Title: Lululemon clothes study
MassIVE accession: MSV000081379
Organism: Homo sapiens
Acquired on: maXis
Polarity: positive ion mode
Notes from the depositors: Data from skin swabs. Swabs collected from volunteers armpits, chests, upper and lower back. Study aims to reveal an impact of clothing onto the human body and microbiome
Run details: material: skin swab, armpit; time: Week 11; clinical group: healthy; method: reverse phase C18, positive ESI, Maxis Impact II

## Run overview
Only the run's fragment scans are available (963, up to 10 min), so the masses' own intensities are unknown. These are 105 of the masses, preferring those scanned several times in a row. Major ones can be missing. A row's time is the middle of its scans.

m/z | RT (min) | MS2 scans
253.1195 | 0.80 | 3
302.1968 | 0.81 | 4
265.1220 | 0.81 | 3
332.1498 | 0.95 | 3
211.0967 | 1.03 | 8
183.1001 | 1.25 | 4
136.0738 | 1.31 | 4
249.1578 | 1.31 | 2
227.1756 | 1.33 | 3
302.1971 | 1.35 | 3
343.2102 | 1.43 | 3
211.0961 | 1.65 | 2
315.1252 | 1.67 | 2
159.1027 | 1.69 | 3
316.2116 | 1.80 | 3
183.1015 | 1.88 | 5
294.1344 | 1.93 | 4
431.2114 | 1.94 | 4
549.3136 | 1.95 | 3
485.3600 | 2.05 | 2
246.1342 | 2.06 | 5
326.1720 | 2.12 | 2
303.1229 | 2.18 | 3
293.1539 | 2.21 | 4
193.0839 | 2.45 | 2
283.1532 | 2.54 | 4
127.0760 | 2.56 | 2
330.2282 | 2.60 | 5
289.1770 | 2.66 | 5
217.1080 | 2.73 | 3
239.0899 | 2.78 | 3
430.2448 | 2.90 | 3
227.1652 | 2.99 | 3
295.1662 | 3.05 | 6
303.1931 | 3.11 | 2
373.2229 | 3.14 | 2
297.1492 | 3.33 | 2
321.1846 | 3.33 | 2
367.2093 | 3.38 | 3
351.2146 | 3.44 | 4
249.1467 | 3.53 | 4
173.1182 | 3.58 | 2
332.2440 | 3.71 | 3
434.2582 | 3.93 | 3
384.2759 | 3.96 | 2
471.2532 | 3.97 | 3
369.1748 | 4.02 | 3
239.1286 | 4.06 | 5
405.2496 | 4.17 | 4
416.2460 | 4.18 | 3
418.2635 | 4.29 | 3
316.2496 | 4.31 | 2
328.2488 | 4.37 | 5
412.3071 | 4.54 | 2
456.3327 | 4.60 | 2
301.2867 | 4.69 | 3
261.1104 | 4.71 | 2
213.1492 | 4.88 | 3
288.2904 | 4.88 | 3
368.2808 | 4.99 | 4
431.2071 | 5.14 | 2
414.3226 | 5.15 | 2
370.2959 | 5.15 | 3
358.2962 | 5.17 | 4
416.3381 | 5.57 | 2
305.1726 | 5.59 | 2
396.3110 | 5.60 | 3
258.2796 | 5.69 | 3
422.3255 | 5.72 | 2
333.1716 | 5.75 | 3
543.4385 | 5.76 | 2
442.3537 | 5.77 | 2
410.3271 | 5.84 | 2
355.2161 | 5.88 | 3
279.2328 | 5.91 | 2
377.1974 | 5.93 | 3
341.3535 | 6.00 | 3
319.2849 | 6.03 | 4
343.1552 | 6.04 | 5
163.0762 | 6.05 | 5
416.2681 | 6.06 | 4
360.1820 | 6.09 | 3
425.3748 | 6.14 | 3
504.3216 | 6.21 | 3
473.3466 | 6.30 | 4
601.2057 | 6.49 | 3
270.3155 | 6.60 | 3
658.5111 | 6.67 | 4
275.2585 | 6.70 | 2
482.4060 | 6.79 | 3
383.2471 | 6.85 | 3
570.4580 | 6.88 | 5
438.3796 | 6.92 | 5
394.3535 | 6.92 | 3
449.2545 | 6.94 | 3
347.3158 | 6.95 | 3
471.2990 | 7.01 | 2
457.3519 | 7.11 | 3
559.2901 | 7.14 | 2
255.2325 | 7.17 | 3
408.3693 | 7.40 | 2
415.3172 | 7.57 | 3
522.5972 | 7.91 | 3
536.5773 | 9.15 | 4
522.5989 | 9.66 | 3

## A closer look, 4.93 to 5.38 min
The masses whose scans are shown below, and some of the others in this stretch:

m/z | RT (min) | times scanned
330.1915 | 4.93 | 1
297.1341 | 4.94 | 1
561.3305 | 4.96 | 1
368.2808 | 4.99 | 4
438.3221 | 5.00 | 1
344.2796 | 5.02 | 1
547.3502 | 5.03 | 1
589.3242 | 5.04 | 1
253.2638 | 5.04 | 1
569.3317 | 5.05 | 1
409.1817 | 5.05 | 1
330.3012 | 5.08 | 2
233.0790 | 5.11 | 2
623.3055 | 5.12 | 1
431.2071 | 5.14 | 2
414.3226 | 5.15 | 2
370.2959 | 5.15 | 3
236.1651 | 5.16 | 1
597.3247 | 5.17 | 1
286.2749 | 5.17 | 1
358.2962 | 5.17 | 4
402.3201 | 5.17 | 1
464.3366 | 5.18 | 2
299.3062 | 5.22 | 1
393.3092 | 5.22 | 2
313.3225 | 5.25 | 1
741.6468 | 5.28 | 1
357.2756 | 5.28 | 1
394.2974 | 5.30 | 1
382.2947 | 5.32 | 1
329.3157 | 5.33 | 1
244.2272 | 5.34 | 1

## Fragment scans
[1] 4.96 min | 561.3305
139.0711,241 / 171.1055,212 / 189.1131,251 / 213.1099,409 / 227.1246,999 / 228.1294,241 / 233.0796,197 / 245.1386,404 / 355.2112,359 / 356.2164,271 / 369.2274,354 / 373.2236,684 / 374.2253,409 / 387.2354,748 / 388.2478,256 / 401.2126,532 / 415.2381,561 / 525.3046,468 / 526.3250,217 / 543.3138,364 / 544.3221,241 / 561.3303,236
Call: Best ion formula, uncertain: C28H49O11+. A better scan would help confirm this.

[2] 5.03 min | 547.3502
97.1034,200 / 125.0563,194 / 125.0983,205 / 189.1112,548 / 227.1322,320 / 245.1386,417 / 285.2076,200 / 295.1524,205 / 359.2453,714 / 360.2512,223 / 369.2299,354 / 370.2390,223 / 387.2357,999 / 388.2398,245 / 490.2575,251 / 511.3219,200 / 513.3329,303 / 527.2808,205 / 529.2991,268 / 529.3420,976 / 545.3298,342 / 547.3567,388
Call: Best ion formula, uncertain: C28H51O10+.
Annotated peaks:
  189.1112 C9H17O4+
  245.1386 C12H21O5+
  285.2076 C16H29O4+
  295.1524 C16H23O5+
  359.2453 C19H35O6+
  369.2299 C20H33O6+
  387.2357 C20H35O7+
  511.3219 C28H47O8+ (loss of 2 H2O)
  529.3420 C28H49O9+ (loss of H2O)

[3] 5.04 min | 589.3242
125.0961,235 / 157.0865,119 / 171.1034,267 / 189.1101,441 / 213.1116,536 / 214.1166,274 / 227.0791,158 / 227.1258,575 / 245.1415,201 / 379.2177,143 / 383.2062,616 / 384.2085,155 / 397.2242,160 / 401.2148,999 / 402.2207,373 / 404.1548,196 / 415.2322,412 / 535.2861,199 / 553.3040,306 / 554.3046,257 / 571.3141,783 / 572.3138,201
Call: Best ion formula, uncertain: C29H49O12+.
Annotated peaks:
  125.0961 C8H13O+
  157.0865 C8H13O3+
  171.1034 C9H15O3+
  189.1101 C9H17O4+
  213.1116 C11H17O4+
  227.1258 C12H19O4+
  383.2062 C20H31O7+
  397.2242 C21H33O7+
  401.2148 C20H33O8+
  415.2322 C21H35O8+
  535.2861 C29H43O9+ (loss of 3 H2O)
  553.3040 C29H45O10+ (loss of 2 H2O)
  571.3141 C29H47O11+ (loss of H2O)

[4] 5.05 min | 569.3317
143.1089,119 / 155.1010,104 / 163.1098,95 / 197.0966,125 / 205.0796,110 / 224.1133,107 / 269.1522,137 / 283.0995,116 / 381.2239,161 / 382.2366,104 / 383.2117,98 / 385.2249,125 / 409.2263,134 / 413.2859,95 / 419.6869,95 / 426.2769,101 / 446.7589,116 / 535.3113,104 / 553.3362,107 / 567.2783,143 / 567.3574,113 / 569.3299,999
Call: Best ion formula, uncertain: C28H50NaO10+. This ion alone may not settle the call.

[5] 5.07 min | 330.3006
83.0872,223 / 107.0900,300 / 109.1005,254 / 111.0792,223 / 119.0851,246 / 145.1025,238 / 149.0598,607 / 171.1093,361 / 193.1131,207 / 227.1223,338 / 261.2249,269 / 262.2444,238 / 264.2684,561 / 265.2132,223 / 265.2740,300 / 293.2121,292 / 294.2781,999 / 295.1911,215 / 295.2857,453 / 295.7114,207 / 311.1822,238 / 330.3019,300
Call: Best ion formula, uncertain: C19H40NO3+. Much of the strong signal is not assigned to this ion.

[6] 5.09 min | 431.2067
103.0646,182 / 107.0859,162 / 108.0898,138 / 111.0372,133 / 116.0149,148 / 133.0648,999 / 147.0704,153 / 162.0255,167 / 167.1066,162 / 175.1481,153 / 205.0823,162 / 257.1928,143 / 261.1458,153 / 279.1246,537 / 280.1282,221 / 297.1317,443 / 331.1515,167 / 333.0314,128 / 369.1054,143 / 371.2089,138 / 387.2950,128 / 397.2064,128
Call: Best ion formula, uncertain: C24H31O7+. (p = 0.57).
Annotated peaks:
  107.0859 C8H11+
  133.0648 C9H9O+
  167.1066 C10H15O2+
  175.1481 C13H19+
  257.1928 C18H25O+
  261.1458 C16H21O3+
  279.1246 C15H19O5+
  297.1317 C15H21O6+
  331.1515 C19H23O5+

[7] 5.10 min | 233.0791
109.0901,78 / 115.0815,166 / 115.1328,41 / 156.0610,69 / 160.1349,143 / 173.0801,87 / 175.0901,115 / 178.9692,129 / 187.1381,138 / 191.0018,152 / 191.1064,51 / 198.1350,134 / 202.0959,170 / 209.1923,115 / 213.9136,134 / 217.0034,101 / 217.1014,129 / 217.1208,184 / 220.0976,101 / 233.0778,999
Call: Best ion formula, uncertain: C11H14NaO4+. A better scan would help confirm this. Much of the strong signal is not assigned to this ion.

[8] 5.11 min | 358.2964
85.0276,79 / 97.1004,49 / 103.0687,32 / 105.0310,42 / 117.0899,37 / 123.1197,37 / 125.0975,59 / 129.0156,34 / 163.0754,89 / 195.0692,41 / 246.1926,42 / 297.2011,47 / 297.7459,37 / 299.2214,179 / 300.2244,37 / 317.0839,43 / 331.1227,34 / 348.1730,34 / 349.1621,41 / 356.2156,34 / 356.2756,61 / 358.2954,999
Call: acylcarnitine; CAR 13:0; C20H39NO4; [M+H]+.
Annotated peaks:
  85.0276 C4H5O2+
  97.1004 C7H13+
  117.0899 C6H13O2+
  125.0975 C8H13O+
  163.0754 C10H11O2+
  299.2214 C17H31O4+ (loss of C3H9N)
  358.2954 precursor

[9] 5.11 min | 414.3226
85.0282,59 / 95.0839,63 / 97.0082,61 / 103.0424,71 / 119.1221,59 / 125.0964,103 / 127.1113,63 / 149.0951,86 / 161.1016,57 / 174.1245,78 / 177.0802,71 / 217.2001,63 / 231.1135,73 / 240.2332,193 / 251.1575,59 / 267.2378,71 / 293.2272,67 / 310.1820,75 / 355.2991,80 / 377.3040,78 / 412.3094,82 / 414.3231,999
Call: Best ion formula, uncertain: C23H44NO5+. A better scan would help confirm this.

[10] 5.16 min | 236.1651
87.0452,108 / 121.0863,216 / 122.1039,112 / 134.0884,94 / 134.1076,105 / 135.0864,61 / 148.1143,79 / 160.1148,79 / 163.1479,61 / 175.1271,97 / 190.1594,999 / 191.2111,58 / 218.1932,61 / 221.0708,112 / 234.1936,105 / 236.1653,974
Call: Best ion formula, uncertain: C14H22NO2+. (p = 0.68).
Annotated peaks:
  87.0452 C4H7O2+
  163.1479 C12H19+ (loss of C2H3NO2)
  190.1594 C13H20N+ (loss of CH2O2)
  236.1653 precursor

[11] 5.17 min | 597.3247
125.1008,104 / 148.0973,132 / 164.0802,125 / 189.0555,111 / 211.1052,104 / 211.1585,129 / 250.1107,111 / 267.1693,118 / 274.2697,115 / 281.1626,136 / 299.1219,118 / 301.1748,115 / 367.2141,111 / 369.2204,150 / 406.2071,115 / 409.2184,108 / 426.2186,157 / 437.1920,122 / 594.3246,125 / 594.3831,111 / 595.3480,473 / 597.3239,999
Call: Best ion formula, uncertain: C29H50NaO11+. This ion alone may not settle the call.

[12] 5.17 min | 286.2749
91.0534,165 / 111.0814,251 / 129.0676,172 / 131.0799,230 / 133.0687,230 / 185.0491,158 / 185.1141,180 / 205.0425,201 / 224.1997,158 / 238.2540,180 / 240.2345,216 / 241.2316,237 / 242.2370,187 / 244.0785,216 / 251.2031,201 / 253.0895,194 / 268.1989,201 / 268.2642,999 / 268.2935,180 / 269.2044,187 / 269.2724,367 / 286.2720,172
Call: Ion C17H36NO2+, likely [M+H]+ of C17H35NO2; structure open. Much of the strong signal is not assigned to this ion.

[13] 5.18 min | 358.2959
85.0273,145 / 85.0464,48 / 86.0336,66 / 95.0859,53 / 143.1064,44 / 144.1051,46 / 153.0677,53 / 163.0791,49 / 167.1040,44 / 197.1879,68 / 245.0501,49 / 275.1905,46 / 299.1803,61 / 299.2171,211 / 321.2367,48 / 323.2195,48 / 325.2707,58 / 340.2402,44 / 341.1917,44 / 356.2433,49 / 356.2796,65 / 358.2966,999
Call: Best ion formula, uncertain: C20H40NO4+. A better scan would help confirm this.

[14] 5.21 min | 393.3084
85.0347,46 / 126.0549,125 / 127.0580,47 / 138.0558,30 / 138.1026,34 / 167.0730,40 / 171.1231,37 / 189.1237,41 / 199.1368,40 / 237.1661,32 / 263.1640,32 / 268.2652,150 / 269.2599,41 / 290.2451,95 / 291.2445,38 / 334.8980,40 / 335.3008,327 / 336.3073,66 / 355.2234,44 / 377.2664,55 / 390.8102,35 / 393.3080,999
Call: [M+Na]+ of C21H42N2O3; a weak lead is Myristamidopropyl betaine, CCCCCCCCCCCCCC(=O)NCCC[N+](C)(C)CC(=O)[O-] or something close to it. (p = 0.68). Class: Carboxylic acids and derivatives. A better scan would help confirm this.
Annotated peaks:
  126.0549 C6H8NO2+
  138.0558 C7H8NO2+
  263.1640 C14H24NaO3+
  268.2652 C17H34NO+
  269.2599 C16H33N2O+
  291.2445 C18H31N2O+
  335.3008 C19H40N2NaO+ (loss of C2H2O2)
  393.3080 precursor

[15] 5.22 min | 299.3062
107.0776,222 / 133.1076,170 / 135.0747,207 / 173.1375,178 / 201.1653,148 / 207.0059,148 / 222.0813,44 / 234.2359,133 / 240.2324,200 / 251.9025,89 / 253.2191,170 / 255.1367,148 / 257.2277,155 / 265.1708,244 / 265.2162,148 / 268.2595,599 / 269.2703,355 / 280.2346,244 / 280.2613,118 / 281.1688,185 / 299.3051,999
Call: Best ion formula, uncertain: C18H39N2O+. A better scan would help confirm this. Much of the strong signal is not assigned to this ion.

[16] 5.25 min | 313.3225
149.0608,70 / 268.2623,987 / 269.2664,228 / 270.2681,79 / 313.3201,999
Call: Ion C19H41N2O+, likely [M+H]+ of C19H40N2O; structure open. A better scan would help confirm this. (p = 0.78).
Annotated peaks:
  268.2623 C17H34NO+ (loss of C2H7N)
  313.3201 precursor

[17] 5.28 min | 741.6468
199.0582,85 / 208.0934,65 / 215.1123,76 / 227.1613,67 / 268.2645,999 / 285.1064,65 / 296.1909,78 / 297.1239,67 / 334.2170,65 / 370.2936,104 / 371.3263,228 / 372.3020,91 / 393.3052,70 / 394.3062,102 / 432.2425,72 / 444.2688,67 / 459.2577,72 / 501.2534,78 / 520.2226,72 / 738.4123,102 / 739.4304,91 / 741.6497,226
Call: Comes out with scan 14, and together they fit one molecule, C21H42N2O3, as [M+Na]+ there and [2M+H]+ here. So this ion is probably C42H85N4O6+.
Annotated peaks:
  208.0934 C6H14N3O5+
  215.1123 C8H15N4O3+
  268.2645 C17H34NO+
  285.1064 C12H17N2O6+
  334.2170 C23H28NO+
  370.2936 C21H40NO4+
  371.3263 C21H43N2O3+
  372.3020 C23H38N3O+
  741.6497 precursor

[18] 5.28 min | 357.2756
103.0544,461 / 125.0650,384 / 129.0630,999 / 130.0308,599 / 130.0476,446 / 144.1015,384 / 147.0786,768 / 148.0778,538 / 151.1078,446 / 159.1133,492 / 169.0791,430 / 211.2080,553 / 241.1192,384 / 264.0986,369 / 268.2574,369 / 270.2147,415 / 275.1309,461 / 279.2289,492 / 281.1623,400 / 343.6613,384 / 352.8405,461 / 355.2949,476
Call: Best ion formula, uncertain: C19H37N2O4+. A better scan would help confirm this. Much of the strong signal is not assigned to this ion.

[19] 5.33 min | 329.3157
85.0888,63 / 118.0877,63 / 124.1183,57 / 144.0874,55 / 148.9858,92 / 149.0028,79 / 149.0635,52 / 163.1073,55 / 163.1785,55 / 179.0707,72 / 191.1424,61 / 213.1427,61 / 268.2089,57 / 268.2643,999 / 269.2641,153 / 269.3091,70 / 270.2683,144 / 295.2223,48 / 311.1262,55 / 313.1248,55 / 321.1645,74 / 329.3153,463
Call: Ion C19H41N2O2+, likely [M+H]+ of C19H40N2O2; structure open. (p = 0.78).
Annotated peaks:
  118.0877 C5H12NO2+
  268.2643 C17H34NO+ (loss of C2H7NO)
  329.3153 precursor
Candidates for C19H40N2O2 [M+H]+, with the chance of each:
  N,N-dimethyl-3-(tetradecanoylamino)propan-1-amine oxide, CCCCCCCCCCCCCC(=O)NCCC[N+](C)(C)[O-]: 0.14
  something else: 0.86

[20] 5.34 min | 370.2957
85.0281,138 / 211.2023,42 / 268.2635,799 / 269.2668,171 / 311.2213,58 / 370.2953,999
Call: A weak lead: CAR 14:1, C21H40NO4, [M]+. (p = 0.63).
Annotated peaks:
  85.0281 C4H5O2+
  268.2635 C17H34NO+
  311.2213 C18H31O4+ (loss of C3H9N)
  370.2953 precursor

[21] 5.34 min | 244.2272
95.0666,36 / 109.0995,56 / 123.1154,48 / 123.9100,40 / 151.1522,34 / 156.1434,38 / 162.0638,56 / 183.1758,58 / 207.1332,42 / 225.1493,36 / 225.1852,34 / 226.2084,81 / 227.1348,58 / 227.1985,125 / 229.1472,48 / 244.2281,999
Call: Best ion formula, uncertain: C14H30NO2+.

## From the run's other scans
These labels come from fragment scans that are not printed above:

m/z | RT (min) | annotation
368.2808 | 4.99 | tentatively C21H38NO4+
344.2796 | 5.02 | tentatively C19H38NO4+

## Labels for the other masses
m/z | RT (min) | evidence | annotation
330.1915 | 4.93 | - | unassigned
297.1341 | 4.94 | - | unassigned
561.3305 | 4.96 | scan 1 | tentatively C28H49O11+
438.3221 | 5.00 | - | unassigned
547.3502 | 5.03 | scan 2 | tentatively C28H51O10+
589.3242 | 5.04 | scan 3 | tentatively C29H49O12+
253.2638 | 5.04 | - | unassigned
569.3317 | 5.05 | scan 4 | tentatively C28H50NaO10+
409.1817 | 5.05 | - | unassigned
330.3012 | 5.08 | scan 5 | tentatively C19H40NO3+ (the spectrum may be mixed)
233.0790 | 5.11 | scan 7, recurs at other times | tentatively C11H14NaO4+ (the spectrum may be mixed) (perhaps background, or a peak's tail)
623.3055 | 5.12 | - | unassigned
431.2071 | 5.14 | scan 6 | tentatively C24H31O7+
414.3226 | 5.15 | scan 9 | tentatively C23H44NO5+
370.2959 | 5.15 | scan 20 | tentatively CAR 14:1, C21H40NO4 [M]+
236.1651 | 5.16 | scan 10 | tentatively C14H22NO2+
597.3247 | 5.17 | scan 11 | tentatively C29H50NaO11+
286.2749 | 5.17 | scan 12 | probably C17H35NO2 [M+H]+ (the spectrum may be mixed)
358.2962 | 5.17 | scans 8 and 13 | CAR 13:0, C20H39NO4 [M+H]+
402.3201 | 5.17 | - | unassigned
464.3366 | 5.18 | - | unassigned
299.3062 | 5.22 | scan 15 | tentatively C18H39N2O+ (the spectrum may be mixed)
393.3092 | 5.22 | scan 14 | tentatively Myristamidopropyl betaine or an isomer, C21H42N2O3 [M+Na]+, usually a lab contaminant
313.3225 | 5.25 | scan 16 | probably C19H40N2O [M+H]+
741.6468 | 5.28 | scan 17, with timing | probably [2M+H]+ of the molecule that gives 393.3092 (tentatively Myristamidopropyl betaine or an isomer), usually a lab contaminant
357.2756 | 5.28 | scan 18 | tentatively C19H37N2O4+ (the spectrum may be mixed)
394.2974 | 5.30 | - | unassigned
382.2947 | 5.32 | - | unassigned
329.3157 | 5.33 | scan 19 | probably C19H40N2O2 [M+H]+
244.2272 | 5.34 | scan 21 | tentatively C14H30NO2+

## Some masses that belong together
- At 5.22 min, 2 masses probably come from one molecule, tentatively Myristamidopropyl betaine or an isomer (C21H42N2O3), usually a lab contaminant: 393.3092 [M+Na]+ and 741.6468 [2M+H]+.